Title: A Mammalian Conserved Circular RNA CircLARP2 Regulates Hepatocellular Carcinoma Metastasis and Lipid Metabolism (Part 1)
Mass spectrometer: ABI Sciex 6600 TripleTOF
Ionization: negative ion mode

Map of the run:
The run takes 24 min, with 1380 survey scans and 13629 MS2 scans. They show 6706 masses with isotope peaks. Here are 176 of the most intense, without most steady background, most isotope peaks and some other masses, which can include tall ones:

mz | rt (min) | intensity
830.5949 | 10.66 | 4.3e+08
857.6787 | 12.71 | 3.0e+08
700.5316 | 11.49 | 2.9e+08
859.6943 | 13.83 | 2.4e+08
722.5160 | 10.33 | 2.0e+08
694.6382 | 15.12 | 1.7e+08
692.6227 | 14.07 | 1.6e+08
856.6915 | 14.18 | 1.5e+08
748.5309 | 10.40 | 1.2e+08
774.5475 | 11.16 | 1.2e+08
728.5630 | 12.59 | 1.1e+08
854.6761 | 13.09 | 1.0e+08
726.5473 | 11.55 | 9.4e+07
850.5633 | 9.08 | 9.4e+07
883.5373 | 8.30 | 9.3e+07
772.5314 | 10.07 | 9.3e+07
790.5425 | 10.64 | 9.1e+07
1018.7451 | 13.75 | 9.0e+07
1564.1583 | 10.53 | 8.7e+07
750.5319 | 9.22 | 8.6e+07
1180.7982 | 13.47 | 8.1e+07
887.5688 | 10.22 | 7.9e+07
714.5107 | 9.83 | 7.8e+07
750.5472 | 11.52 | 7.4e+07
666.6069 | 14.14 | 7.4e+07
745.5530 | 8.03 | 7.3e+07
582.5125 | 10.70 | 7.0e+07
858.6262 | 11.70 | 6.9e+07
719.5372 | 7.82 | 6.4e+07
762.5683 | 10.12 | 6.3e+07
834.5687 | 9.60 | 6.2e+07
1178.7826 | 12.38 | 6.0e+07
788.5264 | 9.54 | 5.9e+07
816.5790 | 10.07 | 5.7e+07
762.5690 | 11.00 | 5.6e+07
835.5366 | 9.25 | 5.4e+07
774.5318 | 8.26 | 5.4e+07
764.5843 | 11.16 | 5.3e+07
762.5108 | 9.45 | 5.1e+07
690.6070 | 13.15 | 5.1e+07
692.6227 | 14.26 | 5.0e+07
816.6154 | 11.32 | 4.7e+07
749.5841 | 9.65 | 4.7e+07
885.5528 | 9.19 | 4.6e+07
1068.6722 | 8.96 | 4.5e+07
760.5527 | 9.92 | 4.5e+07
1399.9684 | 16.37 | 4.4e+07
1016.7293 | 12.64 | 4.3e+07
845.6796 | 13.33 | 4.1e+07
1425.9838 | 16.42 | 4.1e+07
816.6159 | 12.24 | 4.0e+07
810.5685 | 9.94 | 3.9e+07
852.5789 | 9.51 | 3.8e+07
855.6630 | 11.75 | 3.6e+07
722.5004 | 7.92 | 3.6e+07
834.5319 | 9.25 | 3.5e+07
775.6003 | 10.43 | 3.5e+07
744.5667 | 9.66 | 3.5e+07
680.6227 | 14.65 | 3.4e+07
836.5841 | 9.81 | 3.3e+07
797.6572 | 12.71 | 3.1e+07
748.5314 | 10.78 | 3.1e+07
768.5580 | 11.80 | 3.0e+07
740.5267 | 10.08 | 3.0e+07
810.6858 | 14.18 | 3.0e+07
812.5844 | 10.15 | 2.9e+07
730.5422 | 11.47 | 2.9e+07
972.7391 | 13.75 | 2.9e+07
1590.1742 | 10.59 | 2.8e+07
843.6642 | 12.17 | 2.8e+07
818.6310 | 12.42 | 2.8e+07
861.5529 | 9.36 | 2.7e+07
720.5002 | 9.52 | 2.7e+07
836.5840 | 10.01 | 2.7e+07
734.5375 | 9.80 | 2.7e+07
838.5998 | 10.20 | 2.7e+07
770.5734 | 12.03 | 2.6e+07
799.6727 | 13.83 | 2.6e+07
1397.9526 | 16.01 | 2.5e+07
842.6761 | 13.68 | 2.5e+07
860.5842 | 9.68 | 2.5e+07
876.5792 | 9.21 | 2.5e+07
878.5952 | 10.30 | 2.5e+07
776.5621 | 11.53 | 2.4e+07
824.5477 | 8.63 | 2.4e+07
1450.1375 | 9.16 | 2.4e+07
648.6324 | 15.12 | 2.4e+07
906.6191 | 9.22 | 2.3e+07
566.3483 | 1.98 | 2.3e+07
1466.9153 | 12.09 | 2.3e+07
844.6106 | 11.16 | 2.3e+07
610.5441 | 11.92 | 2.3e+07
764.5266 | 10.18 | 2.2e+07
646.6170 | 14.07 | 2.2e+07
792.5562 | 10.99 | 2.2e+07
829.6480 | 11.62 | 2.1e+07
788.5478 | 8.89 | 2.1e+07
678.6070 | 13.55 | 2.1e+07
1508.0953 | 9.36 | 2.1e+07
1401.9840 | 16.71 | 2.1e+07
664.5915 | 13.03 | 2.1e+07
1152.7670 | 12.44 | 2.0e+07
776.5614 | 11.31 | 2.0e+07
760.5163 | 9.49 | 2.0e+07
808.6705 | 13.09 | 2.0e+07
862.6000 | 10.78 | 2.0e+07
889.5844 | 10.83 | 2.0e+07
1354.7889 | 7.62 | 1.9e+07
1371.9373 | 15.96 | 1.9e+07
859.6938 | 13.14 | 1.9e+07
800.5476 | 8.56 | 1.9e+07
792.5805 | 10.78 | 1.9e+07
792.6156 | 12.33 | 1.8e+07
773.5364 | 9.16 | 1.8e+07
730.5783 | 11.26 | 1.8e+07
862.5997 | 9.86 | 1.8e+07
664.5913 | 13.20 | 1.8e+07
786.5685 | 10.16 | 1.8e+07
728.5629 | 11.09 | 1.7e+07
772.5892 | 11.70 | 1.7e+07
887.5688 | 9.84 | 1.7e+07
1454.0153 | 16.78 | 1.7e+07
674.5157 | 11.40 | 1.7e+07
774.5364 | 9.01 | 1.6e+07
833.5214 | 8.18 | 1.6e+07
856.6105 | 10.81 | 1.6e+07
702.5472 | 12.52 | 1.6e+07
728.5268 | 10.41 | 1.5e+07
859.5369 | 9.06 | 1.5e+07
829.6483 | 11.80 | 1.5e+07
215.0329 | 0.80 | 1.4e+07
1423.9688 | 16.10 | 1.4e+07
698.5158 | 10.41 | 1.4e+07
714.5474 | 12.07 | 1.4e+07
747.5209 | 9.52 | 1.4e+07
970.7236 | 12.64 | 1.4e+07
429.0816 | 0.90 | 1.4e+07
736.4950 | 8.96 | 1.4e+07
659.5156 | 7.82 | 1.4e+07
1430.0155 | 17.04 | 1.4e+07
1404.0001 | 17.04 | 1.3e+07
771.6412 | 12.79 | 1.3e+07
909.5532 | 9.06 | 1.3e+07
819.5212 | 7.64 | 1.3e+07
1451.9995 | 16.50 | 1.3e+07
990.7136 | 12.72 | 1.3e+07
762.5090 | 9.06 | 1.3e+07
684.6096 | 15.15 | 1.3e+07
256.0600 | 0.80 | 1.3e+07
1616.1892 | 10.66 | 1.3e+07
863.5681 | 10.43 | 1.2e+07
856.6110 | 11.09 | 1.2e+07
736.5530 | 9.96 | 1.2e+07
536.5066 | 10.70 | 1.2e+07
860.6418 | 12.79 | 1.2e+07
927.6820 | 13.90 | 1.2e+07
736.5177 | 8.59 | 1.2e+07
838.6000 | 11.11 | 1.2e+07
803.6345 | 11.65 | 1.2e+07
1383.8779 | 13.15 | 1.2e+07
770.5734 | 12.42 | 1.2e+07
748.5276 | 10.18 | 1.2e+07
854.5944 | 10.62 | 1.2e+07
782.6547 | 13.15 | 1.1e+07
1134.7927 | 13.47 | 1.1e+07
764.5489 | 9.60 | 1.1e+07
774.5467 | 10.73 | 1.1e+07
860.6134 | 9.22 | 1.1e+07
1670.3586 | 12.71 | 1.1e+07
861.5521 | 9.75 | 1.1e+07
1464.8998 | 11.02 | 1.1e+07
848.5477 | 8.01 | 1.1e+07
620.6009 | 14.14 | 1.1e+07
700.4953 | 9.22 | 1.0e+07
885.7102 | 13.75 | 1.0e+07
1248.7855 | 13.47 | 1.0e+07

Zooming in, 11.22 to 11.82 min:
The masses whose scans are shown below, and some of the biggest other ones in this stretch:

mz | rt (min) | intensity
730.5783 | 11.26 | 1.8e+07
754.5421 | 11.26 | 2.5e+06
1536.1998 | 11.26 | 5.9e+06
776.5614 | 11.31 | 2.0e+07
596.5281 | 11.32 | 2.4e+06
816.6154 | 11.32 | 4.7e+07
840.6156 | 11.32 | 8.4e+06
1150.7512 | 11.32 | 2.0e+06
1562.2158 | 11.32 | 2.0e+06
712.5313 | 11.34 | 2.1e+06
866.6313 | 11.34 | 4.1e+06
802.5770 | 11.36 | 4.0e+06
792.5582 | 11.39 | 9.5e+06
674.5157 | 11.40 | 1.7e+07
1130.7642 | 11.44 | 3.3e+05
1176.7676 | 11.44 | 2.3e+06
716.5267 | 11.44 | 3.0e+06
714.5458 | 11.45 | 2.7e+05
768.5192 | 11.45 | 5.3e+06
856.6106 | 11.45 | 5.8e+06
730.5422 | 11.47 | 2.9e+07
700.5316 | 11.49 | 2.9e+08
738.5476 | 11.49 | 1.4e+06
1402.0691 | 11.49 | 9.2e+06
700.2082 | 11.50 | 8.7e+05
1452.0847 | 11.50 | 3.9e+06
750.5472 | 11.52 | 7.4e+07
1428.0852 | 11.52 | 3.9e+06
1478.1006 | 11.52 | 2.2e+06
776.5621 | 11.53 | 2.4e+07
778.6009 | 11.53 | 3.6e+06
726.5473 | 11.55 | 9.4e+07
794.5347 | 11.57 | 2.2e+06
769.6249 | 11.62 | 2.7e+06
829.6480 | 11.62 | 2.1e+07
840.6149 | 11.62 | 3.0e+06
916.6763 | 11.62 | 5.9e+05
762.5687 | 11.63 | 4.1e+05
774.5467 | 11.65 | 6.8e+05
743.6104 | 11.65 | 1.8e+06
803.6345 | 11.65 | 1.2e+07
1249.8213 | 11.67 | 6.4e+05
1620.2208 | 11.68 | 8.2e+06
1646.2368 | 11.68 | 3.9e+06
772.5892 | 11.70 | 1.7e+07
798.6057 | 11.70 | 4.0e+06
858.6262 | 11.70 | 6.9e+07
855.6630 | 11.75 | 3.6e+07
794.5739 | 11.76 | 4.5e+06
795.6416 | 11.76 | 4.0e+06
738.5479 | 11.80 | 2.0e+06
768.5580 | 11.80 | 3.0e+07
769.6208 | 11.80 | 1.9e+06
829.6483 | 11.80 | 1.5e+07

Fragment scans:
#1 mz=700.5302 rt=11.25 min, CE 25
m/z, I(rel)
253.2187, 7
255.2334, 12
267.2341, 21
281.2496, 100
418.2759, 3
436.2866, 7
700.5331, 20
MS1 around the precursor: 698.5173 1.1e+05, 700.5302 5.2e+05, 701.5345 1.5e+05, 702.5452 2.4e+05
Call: Likely formula C39H76NO7P ([M-H]-, ion C39H75NO7P-). Estimated probability 0.97. Likely class: Glycerophospholipids.
Assigned peaks:
  m/z 700.5331 C39H75NO7P- (precursor)
  m/z 281.2496 C18H33O2-
  m/z 267.2341 C17H31O2-
  m/z 255.2334 C16H31O2-
  m/z 253.2187 C16H29O2-

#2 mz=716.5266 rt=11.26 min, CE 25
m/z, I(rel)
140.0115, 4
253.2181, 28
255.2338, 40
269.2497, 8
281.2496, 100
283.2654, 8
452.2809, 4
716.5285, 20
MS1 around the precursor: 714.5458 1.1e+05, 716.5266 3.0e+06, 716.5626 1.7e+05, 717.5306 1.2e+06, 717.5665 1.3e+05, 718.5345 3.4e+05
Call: Level 3: PE 16:0_18:1 | C39H76NO8P | [M-H]-.
Assigned peaks:
  m/z 716.5285 C39H75NO8P- (precursor)
  m/z 452.2809 C21H43NO7P-
  m/z 283.2654 C18H35O2-
  m/z 281.2496 C18H33O2-
  m/z 269.2497 C17H33O2-
  m/z 255.2338 C16H31O2-
  m/z 253.2181 C16H29O2-

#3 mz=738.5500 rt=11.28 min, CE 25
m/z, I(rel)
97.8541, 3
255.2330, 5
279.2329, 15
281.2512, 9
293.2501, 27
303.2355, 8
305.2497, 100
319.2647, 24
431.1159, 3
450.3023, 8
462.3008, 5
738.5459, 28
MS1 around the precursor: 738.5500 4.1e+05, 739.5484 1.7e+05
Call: Likely formula C42H78NO7P ([M-H]-, ion C42H77NO7P-). Estimated probability 0.97. Likely class: Glycerophospholipids.
Assigned peaks:
  m/z 738.5459 C42H77NO7P- (precursor)
  m/z 462.3008 C23H45NO6P-
  m/z 319.2647 C21H35O2-
  m/z 305.2497 C20H33O2-
  m/z 293.2501 C19H33O2-
  m/z 279.2329 C18H31O2-
  m/z 255.2330 C16H31O2-

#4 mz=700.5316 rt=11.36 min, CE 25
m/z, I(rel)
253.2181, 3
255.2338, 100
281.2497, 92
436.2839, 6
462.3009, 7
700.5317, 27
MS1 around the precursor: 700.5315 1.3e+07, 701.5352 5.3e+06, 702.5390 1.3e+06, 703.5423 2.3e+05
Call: Ion formula C39H75NO7P-; adduct and structure open. Estimated probability 1.00. Likely class: Glycerophospholipids.
Assigned peaks:
  m/z 700.5317 C39H75NO7P- (precursor)
  m/z 462.3009 C23H45NO6P-
  m/z 436.2839 C21H43NO6P-
  m/z 281.2497 C18H33O2-
  m/z 255.2338 C16H31O2-

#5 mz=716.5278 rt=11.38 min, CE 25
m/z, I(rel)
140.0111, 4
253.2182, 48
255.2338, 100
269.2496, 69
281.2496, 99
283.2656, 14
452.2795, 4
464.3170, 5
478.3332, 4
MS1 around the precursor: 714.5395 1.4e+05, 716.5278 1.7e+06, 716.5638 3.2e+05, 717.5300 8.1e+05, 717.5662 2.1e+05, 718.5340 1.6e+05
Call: Level 3: PE 16:0_18:1 | C39H76NO8P | [M-H]-.
Assigned peaks:
  m/z 478.3332 C24H49NO6P-
  m/z 464.3170 C23H47NO6P-
  m/z 452.2795 C21H43NO7P-
  m/z 283.2656 C18H35O2-
  m/z 281.2496 C18H33O2-
  m/z 269.2496 C17H33O2-
  m/z 255.2338 C16H31O2-
  m/z 253.2182 C16H29O2-

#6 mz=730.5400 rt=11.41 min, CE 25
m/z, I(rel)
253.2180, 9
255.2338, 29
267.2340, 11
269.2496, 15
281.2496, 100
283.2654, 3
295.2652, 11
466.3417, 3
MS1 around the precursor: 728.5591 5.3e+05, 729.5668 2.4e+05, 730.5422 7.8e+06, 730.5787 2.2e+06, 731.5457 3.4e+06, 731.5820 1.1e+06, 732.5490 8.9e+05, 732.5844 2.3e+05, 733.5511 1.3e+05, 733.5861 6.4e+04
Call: [M-H]- of PE 35:1, C40H78NO8P (rule-based lipid annotation).
Assigned peaks:
  m/z 295.2652 C19H35O2-
  m/z 281.2496 C18H33O2-
  m/z 269.2496 C17H33O2-
  m/z 267.2340 C17H31O2-
  m/z 255.2338 C16H31O2-
  m/z 253.2180 C16H29O2-

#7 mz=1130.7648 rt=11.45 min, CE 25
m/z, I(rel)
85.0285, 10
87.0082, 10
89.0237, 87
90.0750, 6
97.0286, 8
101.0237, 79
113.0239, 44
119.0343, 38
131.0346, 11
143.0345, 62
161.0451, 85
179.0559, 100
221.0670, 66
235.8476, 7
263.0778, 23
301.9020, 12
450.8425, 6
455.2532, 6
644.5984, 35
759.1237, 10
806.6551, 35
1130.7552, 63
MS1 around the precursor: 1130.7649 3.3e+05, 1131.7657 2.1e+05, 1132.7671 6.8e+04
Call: Best ion formula, uncertain: C60H108NO18-. This ion alone may not settle the call. Estimated probability 0.59.
Assigned peaks:
  m/z 1130.7552 C60H108NO18- (precursor)
  m/z 806.6551 C48H88NO8-
  m/z 263.0778 C10H15O8-
  m/z 221.0670 C8H13O7-
  m/z 179.0559 C6H11O6-
  m/z 143.0345 C6H7O4-
  m/z 131.0346 C5H7O4-
  m/z 113.0239 C5H5O3-
  m/z 87.0082 C3H3O3-

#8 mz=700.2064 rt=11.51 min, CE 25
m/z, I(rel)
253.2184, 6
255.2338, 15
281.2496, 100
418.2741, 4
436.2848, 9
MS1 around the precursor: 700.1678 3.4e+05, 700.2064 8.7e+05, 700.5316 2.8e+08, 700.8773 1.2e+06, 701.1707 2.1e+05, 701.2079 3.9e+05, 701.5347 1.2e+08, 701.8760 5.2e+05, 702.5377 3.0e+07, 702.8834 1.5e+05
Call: Ranked ion formulas (unconfirmed): C32H37F3NO11S-, score 0.98. The first would be C32H38F3NO11S as [M-H]-. If C32H37F3NO11S-: peaks explained: 281.2496 C18H33O2-, 255.2338 C16H31O2-, 253.2184 C16H29O2-. The spectrum may be mixed.

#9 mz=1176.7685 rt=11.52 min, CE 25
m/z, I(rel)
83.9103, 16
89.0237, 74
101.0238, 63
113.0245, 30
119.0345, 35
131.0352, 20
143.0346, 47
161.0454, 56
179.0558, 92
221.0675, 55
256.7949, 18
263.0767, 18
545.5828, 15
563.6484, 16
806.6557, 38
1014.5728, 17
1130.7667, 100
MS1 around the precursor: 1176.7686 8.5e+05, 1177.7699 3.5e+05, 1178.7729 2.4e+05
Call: Not annotated.

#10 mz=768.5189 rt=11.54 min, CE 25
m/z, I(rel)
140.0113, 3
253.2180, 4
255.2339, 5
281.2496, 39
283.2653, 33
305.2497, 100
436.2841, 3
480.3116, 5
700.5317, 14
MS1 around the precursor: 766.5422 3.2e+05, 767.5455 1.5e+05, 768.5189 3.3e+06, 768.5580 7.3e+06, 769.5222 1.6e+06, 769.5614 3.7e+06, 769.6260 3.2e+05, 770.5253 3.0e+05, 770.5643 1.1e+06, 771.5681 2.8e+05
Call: This mass peaks at the same time as that of scan 1, and the two masses fit one molecule, C39H76NO7P, as [M-H]- there and [M-H+HCOONa]- here. Probably PE O-34:2, C39H76NO7P, as [M-H+HCOONa]-. This ion alone may not settle the call. Estimated probability 0.89. The spectrum may be mixed.
Assigned peaks:
  m/z 700.5317 C39H75NO7P- (loss of CHNaO2)
  m/z 480.3116 C23H47NO7P-
  m/z 305.2497 C20H33O2-
  m/z 283.2653 C18H35O2-
  m/z 281.2496 C18H33O2-
  m/z 255.2339 C16H31O2-
  m/z 253.2180 C16H29O2-

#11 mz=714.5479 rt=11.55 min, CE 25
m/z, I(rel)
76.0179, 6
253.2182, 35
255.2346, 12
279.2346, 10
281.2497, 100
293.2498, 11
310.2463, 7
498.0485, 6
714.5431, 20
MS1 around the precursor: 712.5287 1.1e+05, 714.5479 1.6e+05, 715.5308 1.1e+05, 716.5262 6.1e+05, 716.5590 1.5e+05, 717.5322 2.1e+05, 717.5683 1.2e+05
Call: Likely formula C40H78NO7P ([M-H]-, ion C40H77NO7P-). Estimated probability 0.82. Likely class: Glycerophospholipids. This scan alone may not settle the call.
Assigned peaks:
  m/z 714.5431 C40H77NO7P- (precursor)
  m/z 293.2498 C19H33O2-
  m/z 281.2497 C18H33O2-
  m/z 279.2346 C18H31O2-
  m/z 255.2346 C16H31O2-
  m/z 253.2182 C16H29O2-

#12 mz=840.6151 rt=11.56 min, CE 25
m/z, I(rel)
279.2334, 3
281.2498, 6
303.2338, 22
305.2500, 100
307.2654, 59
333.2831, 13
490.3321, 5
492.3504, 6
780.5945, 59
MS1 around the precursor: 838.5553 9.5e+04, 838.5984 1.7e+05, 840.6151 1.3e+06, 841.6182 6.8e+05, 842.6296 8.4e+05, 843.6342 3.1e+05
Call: Tentatively the lipid PC O-38:4 (C46H86NO7P, [M+HCOO]-). Estimated probability 0.50.
Assigned peaks:
  m/z 780.5945 C45H83NO7P- (loss of C2H4O2)
  m/z 490.3321 C25H49NO6P-
  m/z 307.2654 C20H35O2-
  m/z 305.2500 C20H33O2-
  m/z 303.2338 C20H31O2-
  m/z 281.2498 C18H33O2-

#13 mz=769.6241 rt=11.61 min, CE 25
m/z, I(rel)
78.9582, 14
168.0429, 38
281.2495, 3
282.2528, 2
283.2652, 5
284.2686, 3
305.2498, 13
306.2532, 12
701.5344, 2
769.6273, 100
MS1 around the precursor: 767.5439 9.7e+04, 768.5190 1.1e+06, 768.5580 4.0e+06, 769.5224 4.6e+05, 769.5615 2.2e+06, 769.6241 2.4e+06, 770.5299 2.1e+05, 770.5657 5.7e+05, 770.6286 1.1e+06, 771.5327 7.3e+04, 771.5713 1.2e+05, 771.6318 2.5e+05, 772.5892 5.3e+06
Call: Best ion formula, uncertain: C44H86N2O6P-. This ion alone may not settle the call. Estimated probability 0.81. The spectrum may be mixed.
Assigned peaks:
  m/z 769.6273 C44H86N2O6P- (precursor)
  m/z 305.2498 C20H33O2-
  m/z 283.2652 C18H35O2-
  m/z 281.2495 C18H33O2-
  m/z 168.0429 C4H11NO4P-

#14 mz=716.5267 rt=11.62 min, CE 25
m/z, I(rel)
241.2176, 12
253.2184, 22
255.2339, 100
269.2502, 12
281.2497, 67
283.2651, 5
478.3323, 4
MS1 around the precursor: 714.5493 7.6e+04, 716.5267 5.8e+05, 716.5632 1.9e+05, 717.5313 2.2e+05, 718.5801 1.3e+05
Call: Tentatively the lipid PE 34:1 (C39H76NO8P, [M-H]-). Estimated probability 0.52.
Assigned peaks:
  m/z 478.3323 C24H49NO6P-
  m/z 283.2651 C18H35O2-
  m/z 281.2497 C18H33O2-
  m/z 269.2502 C17H33O2-
  m/z 255.2339 C16H31O2-
  m/z 253.2184 C16H29O2-
  m/z 241.2176 C15H29O2-

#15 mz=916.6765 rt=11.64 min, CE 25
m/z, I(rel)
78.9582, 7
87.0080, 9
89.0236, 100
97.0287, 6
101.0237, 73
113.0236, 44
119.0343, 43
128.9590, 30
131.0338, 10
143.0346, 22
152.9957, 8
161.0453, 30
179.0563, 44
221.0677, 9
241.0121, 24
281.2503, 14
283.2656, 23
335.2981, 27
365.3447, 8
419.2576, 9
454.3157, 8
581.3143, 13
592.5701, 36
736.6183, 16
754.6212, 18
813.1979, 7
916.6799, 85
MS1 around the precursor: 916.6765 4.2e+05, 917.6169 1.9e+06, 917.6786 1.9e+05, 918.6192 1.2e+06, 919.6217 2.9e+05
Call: Ion formula C50H94NO13-; adduct and structure open.

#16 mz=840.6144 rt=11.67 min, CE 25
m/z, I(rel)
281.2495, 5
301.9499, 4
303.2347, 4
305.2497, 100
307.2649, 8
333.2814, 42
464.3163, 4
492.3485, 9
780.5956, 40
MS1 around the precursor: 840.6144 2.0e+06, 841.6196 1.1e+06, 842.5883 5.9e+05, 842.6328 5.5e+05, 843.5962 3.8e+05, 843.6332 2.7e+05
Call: Tentatively the lipid PC O-38:4 (C46H86NO7P, [M+HCOO]-). Estimated probability 0.51.
Assigned peaks:
  m/z 780.5956 C45H83NO7P- (loss of C2H4O2)
  m/z 492.3485 C25H51NO6P-
  m/z 333.2814 C22H37O2-
  m/z 307.2649 C20H35O2-
  m/z 305.2497 C20H33O2-
  m/z 303.2347 C20H31O2-
  m/z 281.2495 C18H33O2-

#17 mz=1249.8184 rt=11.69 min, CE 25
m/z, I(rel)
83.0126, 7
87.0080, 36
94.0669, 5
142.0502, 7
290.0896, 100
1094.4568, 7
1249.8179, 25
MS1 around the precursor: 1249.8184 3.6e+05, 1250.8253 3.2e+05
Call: Likely formula C64H118N2O21 ([M-H]-, ion C64H117N2O21-). This scan alone may not settle the call. Estimated probability 0.75.
Structure candidates for C64H118N2O21 [M-H]-, most likely first:
  GM3 d18:1/23:0, CCCCCCCCCCCCCC=CC(O)C(COC1OC(CO)C(OC2OC(CO)C(O)C(OC3(C(=O)O)CC(O)C(NC(C)=O)C(C(O)C(O)CO)O3)C2O)C(O)C1O)NC(=O)CCCCCCCCCCCCCCCCCCCCCC, p=0.38
  GM3 d20:1/21:0, CCCCCCCCCCCCCCCC=CC(O)C(COC1OC(CO)C(OC2OC(CO)C(O)C(OC3(C(=O)O)CC(O)C(NC(C)=O)C(C(O)C(O)CO)O3)C2O)C(O)C1O)NC(=O)CCCCCCCCCCCCCCCCCCCC, p=0.07
  other, p=0.55
Assigned peaks:
  m/z 1249.8179 C64H117N2O21- (precursor)
  m/z 290.0896 C11H16NO8-
  m/z 94.0669 C6H8N-

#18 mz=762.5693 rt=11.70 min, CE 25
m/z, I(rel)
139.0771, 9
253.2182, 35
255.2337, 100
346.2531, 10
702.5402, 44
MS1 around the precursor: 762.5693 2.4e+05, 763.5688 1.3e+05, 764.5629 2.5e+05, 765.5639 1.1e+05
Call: Best ion formula, uncertain: C41H81NO9P-. Estimated probability 0.76. Likely class: Glycerophospholipids.
Assigned peaks:
  m/z 346.2531 C18H37NO3P-
  m/z 255.2337 C16H31O2-
  m/z 253.2182 C16H29O2-
  m/z 139.0771 C8H11O2-

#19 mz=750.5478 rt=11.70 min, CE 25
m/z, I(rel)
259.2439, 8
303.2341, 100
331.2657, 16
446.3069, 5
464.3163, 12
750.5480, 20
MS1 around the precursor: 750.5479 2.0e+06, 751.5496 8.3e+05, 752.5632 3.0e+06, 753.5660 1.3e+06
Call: Probably PE O-38:5, C43H78NO7P, as [M-H]-. Estimated probability 0.89.
Assigned peaks:
  m/z 750.5480 C43H77NO7P- (precursor)
  m/z 464.3163 C23H47NO6P-
  m/z 446.3069 C23H45NO5P-
  m/z 331.2657 C22H35O2-
  m/z 303.2341 C20H31O2-
  m/z 259.2439 C19H31-

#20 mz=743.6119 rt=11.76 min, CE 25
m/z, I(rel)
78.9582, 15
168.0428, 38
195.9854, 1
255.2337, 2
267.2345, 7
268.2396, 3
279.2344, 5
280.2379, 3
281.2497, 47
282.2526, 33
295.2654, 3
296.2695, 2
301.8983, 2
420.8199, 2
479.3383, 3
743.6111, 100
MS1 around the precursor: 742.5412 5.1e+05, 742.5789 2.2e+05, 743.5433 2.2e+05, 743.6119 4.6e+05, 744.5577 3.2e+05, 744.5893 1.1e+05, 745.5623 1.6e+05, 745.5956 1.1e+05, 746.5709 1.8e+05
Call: Likely formula C42H85N2O6P ([M-H]-, ion C42H84N2O6P-). Estimated probability 0.89.
Assigned peaks:
  m/z 743.6111 C42H84N2O6P- (precursor)
  m/z 295.2654 C19H35O2-
  m/z 281.2497 C18H33O2-
  m/z 279.2344 C18H31O2-
  m/z 267.2345 C17H31O2-
  m/z 255.2337 C16H31O2-
  m/z 168.0428 C4H11NO4P-

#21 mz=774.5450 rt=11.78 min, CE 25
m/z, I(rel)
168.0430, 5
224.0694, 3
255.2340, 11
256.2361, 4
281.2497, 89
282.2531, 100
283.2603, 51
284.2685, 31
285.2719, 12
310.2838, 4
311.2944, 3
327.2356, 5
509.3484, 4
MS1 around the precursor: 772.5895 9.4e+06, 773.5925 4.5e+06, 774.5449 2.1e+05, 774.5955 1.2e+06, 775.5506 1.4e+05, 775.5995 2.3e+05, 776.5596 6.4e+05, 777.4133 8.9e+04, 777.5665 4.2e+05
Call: Best ion formula, uncertain: C43H78NNaO7P-. This ion alone may not settle the call. The spectrum may be mixed.

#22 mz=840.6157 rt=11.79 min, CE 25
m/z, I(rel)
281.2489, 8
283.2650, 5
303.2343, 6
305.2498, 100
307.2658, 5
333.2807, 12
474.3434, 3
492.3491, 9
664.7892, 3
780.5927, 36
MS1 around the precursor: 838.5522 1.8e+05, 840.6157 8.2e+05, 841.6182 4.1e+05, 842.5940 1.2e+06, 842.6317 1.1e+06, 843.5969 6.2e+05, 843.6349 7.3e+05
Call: Tentatively the lipid PC O-38:4 (C46H86NO7P, [M+HCOO]-). Estimated probability 0.51.
Assigned peaks:
  m/z 780.5927 C45H83NO7P- (loss of C2H4O2)
  m/z 492.3491 C25H51NO6P-
  m/z 333.2807 C22H37O2-
  m/z 307.2658 C20H35O2-
  m/z 305.2498 C20H33O2-
  m/z 303.2343 C20H31O2-
  m/z 283.2650 C18H35O2-
  m/z 281.2489 C18H33O2-

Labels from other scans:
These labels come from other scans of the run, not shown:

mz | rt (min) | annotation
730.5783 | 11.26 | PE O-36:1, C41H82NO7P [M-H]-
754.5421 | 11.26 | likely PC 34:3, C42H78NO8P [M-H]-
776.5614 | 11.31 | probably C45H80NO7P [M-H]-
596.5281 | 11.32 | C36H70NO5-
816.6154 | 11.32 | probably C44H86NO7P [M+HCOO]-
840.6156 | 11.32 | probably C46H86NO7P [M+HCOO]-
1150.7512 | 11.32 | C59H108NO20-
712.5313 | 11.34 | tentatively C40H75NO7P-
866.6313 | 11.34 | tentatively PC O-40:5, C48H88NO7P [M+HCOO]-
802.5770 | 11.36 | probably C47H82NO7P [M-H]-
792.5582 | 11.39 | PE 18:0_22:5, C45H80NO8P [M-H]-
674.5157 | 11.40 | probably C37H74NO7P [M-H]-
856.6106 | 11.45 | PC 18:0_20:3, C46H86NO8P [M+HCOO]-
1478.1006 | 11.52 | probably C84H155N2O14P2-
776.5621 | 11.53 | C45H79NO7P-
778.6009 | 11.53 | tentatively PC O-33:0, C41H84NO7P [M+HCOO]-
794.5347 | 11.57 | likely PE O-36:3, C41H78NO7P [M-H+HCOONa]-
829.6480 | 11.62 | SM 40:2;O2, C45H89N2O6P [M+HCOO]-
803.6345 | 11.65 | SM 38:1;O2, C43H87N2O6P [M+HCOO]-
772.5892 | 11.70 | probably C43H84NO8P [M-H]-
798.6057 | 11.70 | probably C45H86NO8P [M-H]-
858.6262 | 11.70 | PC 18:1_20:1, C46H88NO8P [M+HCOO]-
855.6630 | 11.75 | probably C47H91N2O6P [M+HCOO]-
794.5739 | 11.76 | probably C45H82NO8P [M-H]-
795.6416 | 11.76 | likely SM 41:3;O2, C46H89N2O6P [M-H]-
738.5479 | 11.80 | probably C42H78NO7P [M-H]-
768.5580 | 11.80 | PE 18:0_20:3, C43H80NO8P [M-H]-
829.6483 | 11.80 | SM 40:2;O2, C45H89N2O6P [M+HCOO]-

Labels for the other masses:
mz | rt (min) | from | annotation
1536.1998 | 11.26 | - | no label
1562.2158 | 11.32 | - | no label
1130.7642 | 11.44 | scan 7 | tentatively C60H108NO18-
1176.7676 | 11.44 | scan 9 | no label
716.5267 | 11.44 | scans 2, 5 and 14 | PE 16:0_18:1, C39H76NO8P [M-H]-
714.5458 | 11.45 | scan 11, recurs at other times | probably C40H78NO7P [M-H]- (perhaps background, or a peak's tail)
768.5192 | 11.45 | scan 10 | likely PE O-34:2, C39H76NO7P [M-H+HCOONa]- (the spectrum may be mixed)
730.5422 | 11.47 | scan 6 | PE 35:1, C40H78NO8P [M-H]-
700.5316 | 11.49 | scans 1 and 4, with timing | probably [M-H]- of the molecule that gives 768.5192 (likely PE O-34:2)
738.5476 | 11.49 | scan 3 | probably C42H78NO7P [M-H]-
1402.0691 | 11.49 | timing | probably [2M-H]- of the molecule that gives 768.5192 (likely PE O-34:2)
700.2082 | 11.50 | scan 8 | no label
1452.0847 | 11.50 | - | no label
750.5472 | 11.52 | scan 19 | likely PE O-38:5, C43H78NO7P [M-H]-
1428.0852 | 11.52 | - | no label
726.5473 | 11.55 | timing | probably [M-H]- of the molecule that gives 794.5347 (likely PE O-36:3)
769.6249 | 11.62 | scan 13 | tentatively C44H86N2O6P- (the spectrum may be mixed)
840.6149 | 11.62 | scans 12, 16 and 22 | tentatively PC O-38:4, C46H86NO7P [M+HCOO]-
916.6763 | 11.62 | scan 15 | probably C50H94NO13-
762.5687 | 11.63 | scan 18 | tentatively C41H81NO9P-
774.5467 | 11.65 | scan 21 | tentatively C43H78NNaO7P- (the spectrum may be mixed)
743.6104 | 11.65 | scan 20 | probably C42H85N2O6P [M-H]-
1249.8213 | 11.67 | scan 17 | probably C64H118N2O21 [M-H]-
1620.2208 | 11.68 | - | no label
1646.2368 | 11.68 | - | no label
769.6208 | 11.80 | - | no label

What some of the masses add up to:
- At 11.45 min, 3 masses probably come from one molecule, likely PE O-34:2 (C39H76NO7P): 768.5192 [M-H+HCOONa]-, 700.5316 [M-H]- and 1402.0691 [2M-H]-.
- At 11.57 min, 2 masses probably come from one molecule, likely PE O-36:3 (C41H78NO7P): 794.5347 [M-H+HCOONa]- and 726.5473 [M-H]-.